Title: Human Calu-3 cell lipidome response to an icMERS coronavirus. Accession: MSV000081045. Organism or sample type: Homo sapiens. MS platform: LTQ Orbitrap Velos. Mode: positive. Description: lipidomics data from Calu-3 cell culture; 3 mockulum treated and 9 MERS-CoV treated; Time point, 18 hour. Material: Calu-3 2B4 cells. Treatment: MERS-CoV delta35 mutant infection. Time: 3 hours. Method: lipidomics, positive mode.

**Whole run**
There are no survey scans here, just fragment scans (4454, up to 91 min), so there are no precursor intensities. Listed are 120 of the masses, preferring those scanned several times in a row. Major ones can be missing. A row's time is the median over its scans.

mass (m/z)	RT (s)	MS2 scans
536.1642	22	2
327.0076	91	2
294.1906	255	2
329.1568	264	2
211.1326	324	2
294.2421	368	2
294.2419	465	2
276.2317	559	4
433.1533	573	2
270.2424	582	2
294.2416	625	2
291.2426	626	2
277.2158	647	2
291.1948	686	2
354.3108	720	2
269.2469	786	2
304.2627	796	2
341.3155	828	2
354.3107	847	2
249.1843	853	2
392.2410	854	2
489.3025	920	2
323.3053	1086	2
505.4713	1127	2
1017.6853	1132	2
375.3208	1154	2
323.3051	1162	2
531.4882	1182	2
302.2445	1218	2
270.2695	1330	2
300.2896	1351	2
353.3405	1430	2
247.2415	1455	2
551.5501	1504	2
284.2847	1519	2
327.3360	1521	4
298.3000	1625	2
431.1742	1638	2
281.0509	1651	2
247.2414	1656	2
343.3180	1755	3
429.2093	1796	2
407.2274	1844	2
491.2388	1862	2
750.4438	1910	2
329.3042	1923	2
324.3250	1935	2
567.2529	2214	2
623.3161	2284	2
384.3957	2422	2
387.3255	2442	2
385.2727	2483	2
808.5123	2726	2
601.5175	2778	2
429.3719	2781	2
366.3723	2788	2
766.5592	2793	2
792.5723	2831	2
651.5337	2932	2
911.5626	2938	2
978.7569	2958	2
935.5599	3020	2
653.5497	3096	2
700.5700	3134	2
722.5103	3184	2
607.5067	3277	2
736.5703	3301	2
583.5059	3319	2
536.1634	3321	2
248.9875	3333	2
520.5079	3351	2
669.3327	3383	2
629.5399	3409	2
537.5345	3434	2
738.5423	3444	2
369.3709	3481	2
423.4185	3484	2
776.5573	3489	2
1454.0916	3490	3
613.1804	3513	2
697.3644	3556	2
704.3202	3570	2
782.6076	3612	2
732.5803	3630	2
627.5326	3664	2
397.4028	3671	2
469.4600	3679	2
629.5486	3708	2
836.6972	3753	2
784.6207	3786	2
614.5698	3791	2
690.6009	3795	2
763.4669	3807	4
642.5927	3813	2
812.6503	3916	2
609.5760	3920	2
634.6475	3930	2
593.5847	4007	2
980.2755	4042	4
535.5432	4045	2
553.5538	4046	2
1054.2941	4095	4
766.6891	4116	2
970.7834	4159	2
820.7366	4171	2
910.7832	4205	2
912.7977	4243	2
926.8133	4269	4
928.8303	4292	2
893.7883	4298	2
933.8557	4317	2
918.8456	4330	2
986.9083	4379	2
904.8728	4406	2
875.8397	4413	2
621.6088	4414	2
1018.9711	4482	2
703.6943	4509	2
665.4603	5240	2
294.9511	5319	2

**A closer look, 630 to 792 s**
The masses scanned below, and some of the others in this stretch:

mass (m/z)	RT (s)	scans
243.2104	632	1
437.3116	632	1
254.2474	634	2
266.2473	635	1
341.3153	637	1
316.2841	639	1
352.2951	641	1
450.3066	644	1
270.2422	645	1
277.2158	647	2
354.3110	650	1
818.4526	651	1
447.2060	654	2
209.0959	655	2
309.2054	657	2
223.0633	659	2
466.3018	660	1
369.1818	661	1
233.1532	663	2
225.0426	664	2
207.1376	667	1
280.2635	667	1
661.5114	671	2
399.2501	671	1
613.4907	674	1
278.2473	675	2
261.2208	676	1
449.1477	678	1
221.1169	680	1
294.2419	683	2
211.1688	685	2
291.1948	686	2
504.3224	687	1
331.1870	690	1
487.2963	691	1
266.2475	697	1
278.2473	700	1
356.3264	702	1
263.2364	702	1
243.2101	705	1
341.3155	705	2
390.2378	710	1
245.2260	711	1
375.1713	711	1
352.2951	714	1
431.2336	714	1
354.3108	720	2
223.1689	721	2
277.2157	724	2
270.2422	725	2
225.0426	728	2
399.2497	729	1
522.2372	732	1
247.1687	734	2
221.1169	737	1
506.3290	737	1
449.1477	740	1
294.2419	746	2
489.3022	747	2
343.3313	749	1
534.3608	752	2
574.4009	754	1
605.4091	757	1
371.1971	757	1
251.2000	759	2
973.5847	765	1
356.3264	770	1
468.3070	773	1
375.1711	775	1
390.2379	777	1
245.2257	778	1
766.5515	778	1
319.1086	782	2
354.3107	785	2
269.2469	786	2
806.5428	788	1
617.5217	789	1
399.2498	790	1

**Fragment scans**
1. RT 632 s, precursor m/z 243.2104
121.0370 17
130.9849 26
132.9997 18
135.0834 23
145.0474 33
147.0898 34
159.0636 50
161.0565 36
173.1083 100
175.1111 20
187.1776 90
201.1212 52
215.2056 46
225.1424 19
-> Composition C18H27+; not identified further. This scan alone may not settle the call. Much of the strong signal is not assigned to this ion.

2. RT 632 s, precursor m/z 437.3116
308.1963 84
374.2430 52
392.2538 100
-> Best ion formula, uncertain: C23H41N4O4+.
Peaks: 308.1963 C16H26N3O3+; 374.2430 C21H32N3O3+; 392.2538 C21H34N3O4+

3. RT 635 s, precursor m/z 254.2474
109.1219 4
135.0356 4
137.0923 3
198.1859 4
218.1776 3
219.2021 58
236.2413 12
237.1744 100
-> Best ion formula, uncertain: C16H32NO+. Much of the strong signal is not assigned to this ion.

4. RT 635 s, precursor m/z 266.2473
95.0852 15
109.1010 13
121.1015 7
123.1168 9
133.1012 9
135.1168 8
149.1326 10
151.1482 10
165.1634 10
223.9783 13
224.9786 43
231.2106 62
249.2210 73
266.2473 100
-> Composition C17H32NO+; not identified further.
Peaks: 95.0852 C7H11+; 109.1010 C8H13+; 121.1015 C9H13+; 123.1168 C9H15+; 133.1012 C10H13+; 135.1168 C10H15+; 149.1326 C11H17+; 151.1482 C11H19+; 165.1634 C12H21+; 231.2106 C17H27+; 249.2210 C17H29O+; 266.2473 C17H32NO+ precursor

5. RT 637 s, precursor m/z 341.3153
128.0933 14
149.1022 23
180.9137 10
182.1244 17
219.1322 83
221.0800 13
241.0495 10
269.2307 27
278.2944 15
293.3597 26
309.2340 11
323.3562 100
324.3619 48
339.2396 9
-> Best ion formula, uncertain: C20H41N2O2+. This scan alone may not settle the call. Much of the strong signal is not assigned to this ion.

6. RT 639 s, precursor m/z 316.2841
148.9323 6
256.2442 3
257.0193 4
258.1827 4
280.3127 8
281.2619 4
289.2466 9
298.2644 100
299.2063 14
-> Best ion formula, uncertain: C18H38NO3+.

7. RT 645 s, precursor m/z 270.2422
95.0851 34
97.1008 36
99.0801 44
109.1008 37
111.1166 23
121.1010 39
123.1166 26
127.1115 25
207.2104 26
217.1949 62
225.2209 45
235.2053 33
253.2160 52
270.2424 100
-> Composition C16H32NO2+; not identified further.
Peaks: 95.0851 C7H11+; 97.1008 C7H13+; 99.0801 C6H11O+; 109.1008 C8H13+; 111.1166 C8H15+; 121.1010 C9H13+; 123.1166 C9H15+; 127.1115 C8H15O+; 207.2104 C15H27+; 217.1949 C16H25+; 225.2209 C15H29O+; 235.2053 C16H27O+; 253.2160 C16H29O2+; 270.2424 C16H32NO2+ precursor

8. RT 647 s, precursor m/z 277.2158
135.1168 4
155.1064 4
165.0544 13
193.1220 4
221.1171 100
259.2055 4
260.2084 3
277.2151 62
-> Best ion formula, uncertain: C18H29O2+.

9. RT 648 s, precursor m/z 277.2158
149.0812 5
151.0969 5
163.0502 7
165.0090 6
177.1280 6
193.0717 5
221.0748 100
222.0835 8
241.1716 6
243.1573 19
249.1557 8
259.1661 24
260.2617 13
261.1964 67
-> Best ion formula, uncertain: C18H29O2+. This scan alone may not settle the call. Much of the strong signal is not assigned to this ion.

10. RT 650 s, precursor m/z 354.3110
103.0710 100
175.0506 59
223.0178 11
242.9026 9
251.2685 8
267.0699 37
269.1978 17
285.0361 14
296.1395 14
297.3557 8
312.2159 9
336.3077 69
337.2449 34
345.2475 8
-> Reads as siloxane background ion. This scan alone may not settle the call.

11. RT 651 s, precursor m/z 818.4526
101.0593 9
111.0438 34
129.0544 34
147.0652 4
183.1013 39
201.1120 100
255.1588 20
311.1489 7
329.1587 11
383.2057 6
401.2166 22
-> Tentatively O=C1CCCCC(=O)OCCCCOC(=O)CCCCC(=O)OCCCCOC(=O)CCCCC(=O)OCCCCOC(=O)CCCCC(=O)OCCCCO1 (C40H64O16, [M+NH4]+).
Chance of each structure for C40H64O16 [M+NH4]+: O=C1CCCCC(=O)OCCCCOC(=O)CCCCC(=O)OCCCCOC(=O)CCCCC(=O)OCCCCOC(=O)CCCCC(=O)OCCCCO1 (0.61); none of these (0.39)
Peaks: 101.0593 C5H9O2+; 111.0438 C6H7O2+; 129.0544 C6H9O3+; 147.0652 C6H11O4+; 183.1013 C10H15O3+; 201.1120 C10H17O4+; 255.1588 C14H23O4+; 311.1489 C16H23O6+; 329.1587 C16H25O7+; 383.2057 C20H31O7+; 401.2166 C20H33O8+

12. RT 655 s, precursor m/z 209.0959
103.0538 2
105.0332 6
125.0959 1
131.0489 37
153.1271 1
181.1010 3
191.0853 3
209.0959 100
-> [M+H]+ of C15H12O, probably Chalcone, O=C(C=Cc1ccccc1)c1ccccc1. Class: Linear 1,3-diarylpropanoids.
Chance of each structure for C15H12O [M+H]+: Chalcone, O=C(C=Cc1ccccc1)c1ccccc1 (0.88); none of these (0.12)
Peaks: 103.0538 C8H7+ from *C=Cc1ccccc1; 105.0332 C7H5O+ benzoyl; 131.0489 C9H7O+; 181.1010 C14H13+; 191.0853 C15H11+; 209.0959 C15H13O+ precursor

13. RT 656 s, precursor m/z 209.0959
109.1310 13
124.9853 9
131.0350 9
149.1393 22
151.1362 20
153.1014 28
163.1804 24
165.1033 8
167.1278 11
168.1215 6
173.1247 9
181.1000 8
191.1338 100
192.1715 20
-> Composition C15H13O+; not identified further. This scan alone may not settle the call. Much of the strong signal is not assigned to this ion.

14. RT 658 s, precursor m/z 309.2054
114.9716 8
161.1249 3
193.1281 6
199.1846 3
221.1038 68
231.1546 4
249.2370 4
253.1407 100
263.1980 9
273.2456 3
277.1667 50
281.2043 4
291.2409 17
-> Composition C18H29O4+; not identified further. This scan alone may not settle the call. Much of the strong signal is not assigned to this ion.

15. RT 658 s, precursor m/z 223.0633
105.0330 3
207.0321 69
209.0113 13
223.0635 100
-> Reads as siloxane background ion.

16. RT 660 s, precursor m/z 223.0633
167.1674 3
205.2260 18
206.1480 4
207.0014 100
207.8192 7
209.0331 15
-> Reads as siloxane background ion. This scan alone may not settle the call.

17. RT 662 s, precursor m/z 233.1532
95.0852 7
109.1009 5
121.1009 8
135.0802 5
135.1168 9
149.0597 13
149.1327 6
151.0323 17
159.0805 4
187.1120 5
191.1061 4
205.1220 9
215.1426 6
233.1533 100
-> Composition C15H21O2+; not identified further.
Peaks: 95.0852 C7H11+; 109.1009 C8H13+; 121.1009 C9H13+; 135.0802 C9H11O+; 135.1168 C10H15+; 149.0597 C9H9O2+; 149.1327 C11H17+; 159.0805 C11H11O+; 187.1120 C13H15O+; 191.1061 C12H15O2+; 205.1220 C13H17O2+; 215.1426 C15H19O+; 233.1533 C15H21O2+ precursor

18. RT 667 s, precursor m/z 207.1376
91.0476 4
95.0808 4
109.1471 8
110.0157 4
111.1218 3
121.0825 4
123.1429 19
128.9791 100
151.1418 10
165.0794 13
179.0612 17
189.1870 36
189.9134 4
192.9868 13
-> Composition C13H19O2+; not identified further. This scan alone may not settle the call. Much of the strong signal is not assigned to this ion.

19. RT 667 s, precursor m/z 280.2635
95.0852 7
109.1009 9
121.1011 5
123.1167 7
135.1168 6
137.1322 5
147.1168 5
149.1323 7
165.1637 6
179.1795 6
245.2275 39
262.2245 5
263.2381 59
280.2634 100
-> Composition C18H34NO+; not identified further. This scan alone may not settle the call.

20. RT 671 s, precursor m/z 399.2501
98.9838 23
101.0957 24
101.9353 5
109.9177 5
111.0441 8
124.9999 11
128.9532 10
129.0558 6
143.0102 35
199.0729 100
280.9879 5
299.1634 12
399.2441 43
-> [M+H]+ of C18H39O7P, probably Tri(butoxyethyl)phosphate, CCCCOCCOP(=O)(OCCOCCCC)OCCOCCCC.
Chance of each structure for C18H39O7P [M+H]+: Tri(butoxyethyl)phosphate, CCCCOCCOP(=O)(OCCOCCCC)OCCOCCCC (0.89); none of these (0.11)
Peaks: 98.9838 H4O4P+; 101.0957 C6H13O+ from *CCOCCCC; 111.0441 C6H7O2+; 124.9999 C2H6O4P+; 143.0102 C2H8O5P+; 199.0729 C6H16O5P+

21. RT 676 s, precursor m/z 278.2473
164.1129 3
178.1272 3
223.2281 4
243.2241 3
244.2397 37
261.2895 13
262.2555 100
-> Composition C18H32NO+; not identified further. This scan alone may not settle the call.

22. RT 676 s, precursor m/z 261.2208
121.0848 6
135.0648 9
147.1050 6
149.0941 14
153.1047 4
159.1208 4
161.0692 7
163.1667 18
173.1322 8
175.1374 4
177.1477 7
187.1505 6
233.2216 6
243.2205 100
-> Best ion formula, uncertain: C18H29O+. Possibly formed in the source. Much of the strong signal is not assigned to this ion.

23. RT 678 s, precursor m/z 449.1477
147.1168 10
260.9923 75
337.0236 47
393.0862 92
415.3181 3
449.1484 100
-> Neutral losses: C4H8 to 393.0862. Low-mass fragments fit 147.1168 C11H15+.

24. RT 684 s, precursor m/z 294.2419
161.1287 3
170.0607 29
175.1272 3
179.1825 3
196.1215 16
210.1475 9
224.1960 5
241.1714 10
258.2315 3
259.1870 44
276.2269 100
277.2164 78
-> Best ion formula, uncertain: C18H32NO2+. Much of the strong signal is not assigned to this ion.

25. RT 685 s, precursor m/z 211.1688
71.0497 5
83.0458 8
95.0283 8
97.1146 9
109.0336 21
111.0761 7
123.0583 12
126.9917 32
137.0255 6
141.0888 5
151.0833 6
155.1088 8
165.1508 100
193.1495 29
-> Composition C13H23O2+; not identified further. This scan alone may not settle the call. Much of the strong signal is not assigned to this ion.

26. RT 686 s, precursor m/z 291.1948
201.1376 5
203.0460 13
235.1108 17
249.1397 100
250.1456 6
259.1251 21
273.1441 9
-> Composition C18H27O3+; not identified further. This scan alone may not settle the call. Much of the strong signal is not assigned to this ion.

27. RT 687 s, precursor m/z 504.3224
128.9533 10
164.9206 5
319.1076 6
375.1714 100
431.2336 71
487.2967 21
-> Best ion formula, uncertain: C29H47NO4P+.
Chance of each structure for C29H43O4P [M+NH4]+: CC(C)(C)c1cc2c(c(C(C)(C)C)c1)OP(=O)(O)Oc1c(cc(C(C)(C)C)cc1C(C)(C)C)C2 (0.47); none of these (0.53)
Peaks: 375.1714 C21H28O4P+; 431.2336 C25H36O4P+; 487.2967 C29H44O4P+

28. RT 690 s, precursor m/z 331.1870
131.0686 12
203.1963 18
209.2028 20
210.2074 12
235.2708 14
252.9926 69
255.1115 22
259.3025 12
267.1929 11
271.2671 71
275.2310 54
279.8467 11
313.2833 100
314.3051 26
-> Best ion formula, uncertain: C18H28NaO4+. This scan alone may not settle the call.

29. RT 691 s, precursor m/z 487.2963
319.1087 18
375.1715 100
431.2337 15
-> Tentatively CC(C)(C)c1cc2c(c(C(C)(C)C)c1)OP(=O)(O)Oc1c(cc(C(C)(C)C)cc1C(C)(C)C)C2 (C29H43O4P, [M+H]+). Class: Organic phosphoric acids and derivatives.
Chance of each structure for C29H43O4P [M+H]+: CC(C)(C)c1cc2c(c(C(C)(C)C)c1)OP(=O)(O)Oc1c(cc(C(C)(C)C)cc1C(C)(C)C)C2 (0.54); CC(C)(C)c1ccc2c(C(C)(C)C)c1Cc1c(C(C)(C)C)ccc(c1C(C)(C)C)OP(=O)(O)O2 (0.04); COP1(=O)Oc2c(cc(C(C)(C)C)cc2C(C)(C)C)-c2cc(C(C)(C)C)cc(C(C)(C)C)c2O1 (0.04); CC(C)(C)c1cc2c(c(C(C)(C)C)c1)Cc1c(cc(C(C)(C)C)cc1C(C)(C)C)OP(=O)(O)O2 (0.04); none of these (0.34)
Peaks: 319.1087 C17H20O4P+; 375.1715 C21H28O4P+; 431.2337 C25H36O4P+

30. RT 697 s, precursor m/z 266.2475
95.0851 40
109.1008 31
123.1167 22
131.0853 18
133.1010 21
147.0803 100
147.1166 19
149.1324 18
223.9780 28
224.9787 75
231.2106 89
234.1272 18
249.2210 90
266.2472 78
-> Composition C17H32NO+; not identified further.
Peaks: 95.0851 C7H11+; 109.1008 C8H13+; 123.1167 C9H15+; 131.0853 C10H11+; 133.1010 C10H13+; 149.1324 C11H17+; 231.2106 C17H27+; 249.2210 C17H29O+; 266.2472 C17H32NO+ precursor

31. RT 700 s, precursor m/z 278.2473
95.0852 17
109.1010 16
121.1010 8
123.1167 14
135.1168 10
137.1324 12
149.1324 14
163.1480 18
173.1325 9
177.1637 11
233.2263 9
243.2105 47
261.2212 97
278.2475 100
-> Composition C18H32NO+; not identified further.
Peaks: 95.0852 C7H11+; 109.1010 C8H13+; 121.1010 C9H13+; 123.1167 C9H15+; 135.1168 C10H15+; 137.1324 C10H17+; 149.1324 C11H17+; 163.1480 C12H19+; 177.1637 C13H21+; 233.2263 C17H29+; 243.2105 C18H27+; 261.2212 C18H29O+; 278.2475 C18H32NO+ precursor

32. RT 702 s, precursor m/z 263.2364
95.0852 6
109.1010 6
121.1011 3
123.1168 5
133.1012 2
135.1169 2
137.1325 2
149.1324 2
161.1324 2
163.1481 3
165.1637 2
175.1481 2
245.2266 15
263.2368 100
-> Composition C18H31O+; not identified further. Class: Fatty Acyls.
Peaks: 95.0852 C7H11+; 109.1010 C8H13+; 121.1011 C9H13+; 123.1168 C9H15+; 133.1012 C10H13+; 135.1169 C10H15+; 137.1325 C10H17+; 149.1324 C11H17+; 161.1324 C12H17+; 163.1481 C12H19+; 165.1637 C12H21+; 175.1481 C13H19+; 245.2266 C18H29+; 263.2368 C18H31O+ precursor

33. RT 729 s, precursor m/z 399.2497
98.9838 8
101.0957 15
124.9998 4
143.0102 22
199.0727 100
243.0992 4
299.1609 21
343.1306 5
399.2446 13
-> Tentative: Tri(butoxyethyl)phosphate (C18H39O7P, [M+H]+), CCCCOCCOP(=O)(OCCOCCCC)OCCOCCCC, or a close isomer. Compound class: Organic acids and derivatives > Organic phosphoric acids and derivatives.
Peaks: 98.9838 H4O4P+; 101.0957 C6H13O+; 124.9998 C2H6O4P+; 143.0102 C2H8O5P+; 199.0727 C6H16O5P+; 243.0992 C8H20O6P+; 299.1609 C12H28O6P+

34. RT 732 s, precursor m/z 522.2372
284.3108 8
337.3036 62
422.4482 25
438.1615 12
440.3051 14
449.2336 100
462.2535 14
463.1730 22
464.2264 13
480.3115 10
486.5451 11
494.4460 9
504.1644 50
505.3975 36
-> Best ion formula, uncertain: C32H32N3O4+. Much of the strong signal is not assigned to this ion.

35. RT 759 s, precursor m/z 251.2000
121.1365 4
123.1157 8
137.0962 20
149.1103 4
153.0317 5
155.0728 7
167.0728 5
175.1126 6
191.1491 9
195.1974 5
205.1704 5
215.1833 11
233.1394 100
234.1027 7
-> Composition C16H27O2+; not identified further. This scan alone may not settle the call. Much of the strong signal is not assigned to this ion.

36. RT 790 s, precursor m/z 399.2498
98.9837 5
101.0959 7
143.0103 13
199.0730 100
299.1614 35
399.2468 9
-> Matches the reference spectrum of Tri(butoxyethyl)phosphate. Formula C18H39O7P, ion [M+H]+, structure CCCCOCCOP(=O)(OCCOCCCC)OCCOCCCC. Compound class: Organic acids and derivatives > Organic phosphoric acids and derivatives.
Peaks: 98.9837 H4O4P+; 101.0959 C6H13O+ from *CCOCCCC; 143.0103 C2H8O5P+; 199.0730 C6H16O5P+; 299.1614 C12H28O6P+ from *OP(=O)(OCCOCCCC)OCCOCCCC; 399.2468 C18H40O7P+ precursor

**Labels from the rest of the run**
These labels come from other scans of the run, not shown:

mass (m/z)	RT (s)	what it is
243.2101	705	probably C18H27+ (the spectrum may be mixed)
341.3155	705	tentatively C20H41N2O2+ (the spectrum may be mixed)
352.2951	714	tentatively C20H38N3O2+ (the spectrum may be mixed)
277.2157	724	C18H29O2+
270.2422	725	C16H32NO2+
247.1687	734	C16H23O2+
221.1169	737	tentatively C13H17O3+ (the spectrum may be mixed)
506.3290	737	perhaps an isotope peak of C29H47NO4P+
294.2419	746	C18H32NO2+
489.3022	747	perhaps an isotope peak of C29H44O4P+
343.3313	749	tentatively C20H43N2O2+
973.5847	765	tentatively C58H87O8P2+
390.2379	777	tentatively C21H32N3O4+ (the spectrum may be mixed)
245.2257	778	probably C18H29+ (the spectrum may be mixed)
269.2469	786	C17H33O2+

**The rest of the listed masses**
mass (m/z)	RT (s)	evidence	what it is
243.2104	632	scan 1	probably C18H27+ (the spectrum may be mixed)
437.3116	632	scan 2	tentatively C23H41N4O4+
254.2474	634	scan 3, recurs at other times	tentatively C16H32NO+ (the spectrum may be mixed) (perhaps background, or a peak's tail)
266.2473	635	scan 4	C17H32NO+
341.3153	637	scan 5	tentatively C20H41N2O2+ (the spectrum may be mixed)
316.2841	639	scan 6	tentatively C18H38NO3+
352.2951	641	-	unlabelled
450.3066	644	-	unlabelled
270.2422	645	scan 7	C16H32NO2+
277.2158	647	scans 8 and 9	tentatively C18H29O2+
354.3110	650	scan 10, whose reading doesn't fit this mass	unlabelled
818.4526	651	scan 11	tentatively O=C1CCCCC(=O)OCCCCOC(=O)CCCCC(=O)OCCCCOC(=O)CCCCC(=O)OCCCCOC(=O)CCCCC(=O)OCCCCO1, C40H64O16 [M+NH4]+, usually a lab contaminant
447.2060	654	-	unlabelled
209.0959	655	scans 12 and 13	likely Chalcone, C15H12O [M+H]+
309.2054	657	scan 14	probably C18H29O4+ (the spectrum may be mixed)
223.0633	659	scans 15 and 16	probably a siloxane background ion
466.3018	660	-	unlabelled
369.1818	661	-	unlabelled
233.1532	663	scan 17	C15H21O2+
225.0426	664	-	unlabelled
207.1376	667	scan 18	probably C13H19O2+ (the spectrum may be mixed)
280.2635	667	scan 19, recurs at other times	probably C18H34NO+ (perhaps background, or a peak's tail)
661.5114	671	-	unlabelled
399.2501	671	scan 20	likely Tri(butoxyethyl)phosphate, C18H39O7P [M+H]+, usually a lab contaminant
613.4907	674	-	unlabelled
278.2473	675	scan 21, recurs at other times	probably C18H32NO+ (perhaps background, or a peak's tail)
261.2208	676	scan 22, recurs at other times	tentatively C18H29O+ (the spectrum may be mixed) (perhaps background, or a peak's tail)
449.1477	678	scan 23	unlabelled
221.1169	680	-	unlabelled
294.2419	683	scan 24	tentatively C18H32NO2+ (the spectrum may be mixed)
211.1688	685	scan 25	probably C13H23O2+ (the spectrum may be mixed)
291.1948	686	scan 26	probably C18H27O3+ (the spectrum may be mixed)
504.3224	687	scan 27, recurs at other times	tentatively C29H47NO4P+ (perhaps background, or a peak's tail)
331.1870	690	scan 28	tentatively C18H28NaO4+
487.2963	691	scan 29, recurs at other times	tentatively CC(C)(C)c1cc2c(c(C(C)(C)C)c1)OP(=O)(O)Oc1c(cc(C(C)(C)C)cc1C(C)(C)C)C2, C29H43O4P [M+H]+, usually a lab contaminant (perhaps background, or a peak's tail)
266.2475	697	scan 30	C17H32NO+
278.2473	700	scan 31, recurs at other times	C18H32NO+ (perhaps background, or a peak's tail)
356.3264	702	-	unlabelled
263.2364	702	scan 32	C18H31O+
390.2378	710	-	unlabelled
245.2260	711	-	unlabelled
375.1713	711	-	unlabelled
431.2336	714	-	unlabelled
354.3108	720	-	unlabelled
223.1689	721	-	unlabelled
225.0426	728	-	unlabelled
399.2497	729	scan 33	tentatively Tri(butoxyethyl)phosphate or an isomer, C18H39O7P [M+H]+, usually a lab contaminant
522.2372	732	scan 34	tentatively C32H32N3O4+ (the spectrum may be mixed)
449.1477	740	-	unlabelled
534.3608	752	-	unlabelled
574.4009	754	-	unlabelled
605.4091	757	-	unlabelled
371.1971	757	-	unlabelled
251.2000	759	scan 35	probably C16H27O2+ (the spectrum may be mixed)
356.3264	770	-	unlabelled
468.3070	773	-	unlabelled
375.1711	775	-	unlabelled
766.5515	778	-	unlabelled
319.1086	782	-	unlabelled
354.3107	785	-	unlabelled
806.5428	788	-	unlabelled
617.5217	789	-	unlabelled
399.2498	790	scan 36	putatively Tri(butoxyethyl)phosphate, C18H39O7P [M+H]+, usually a lab contaminant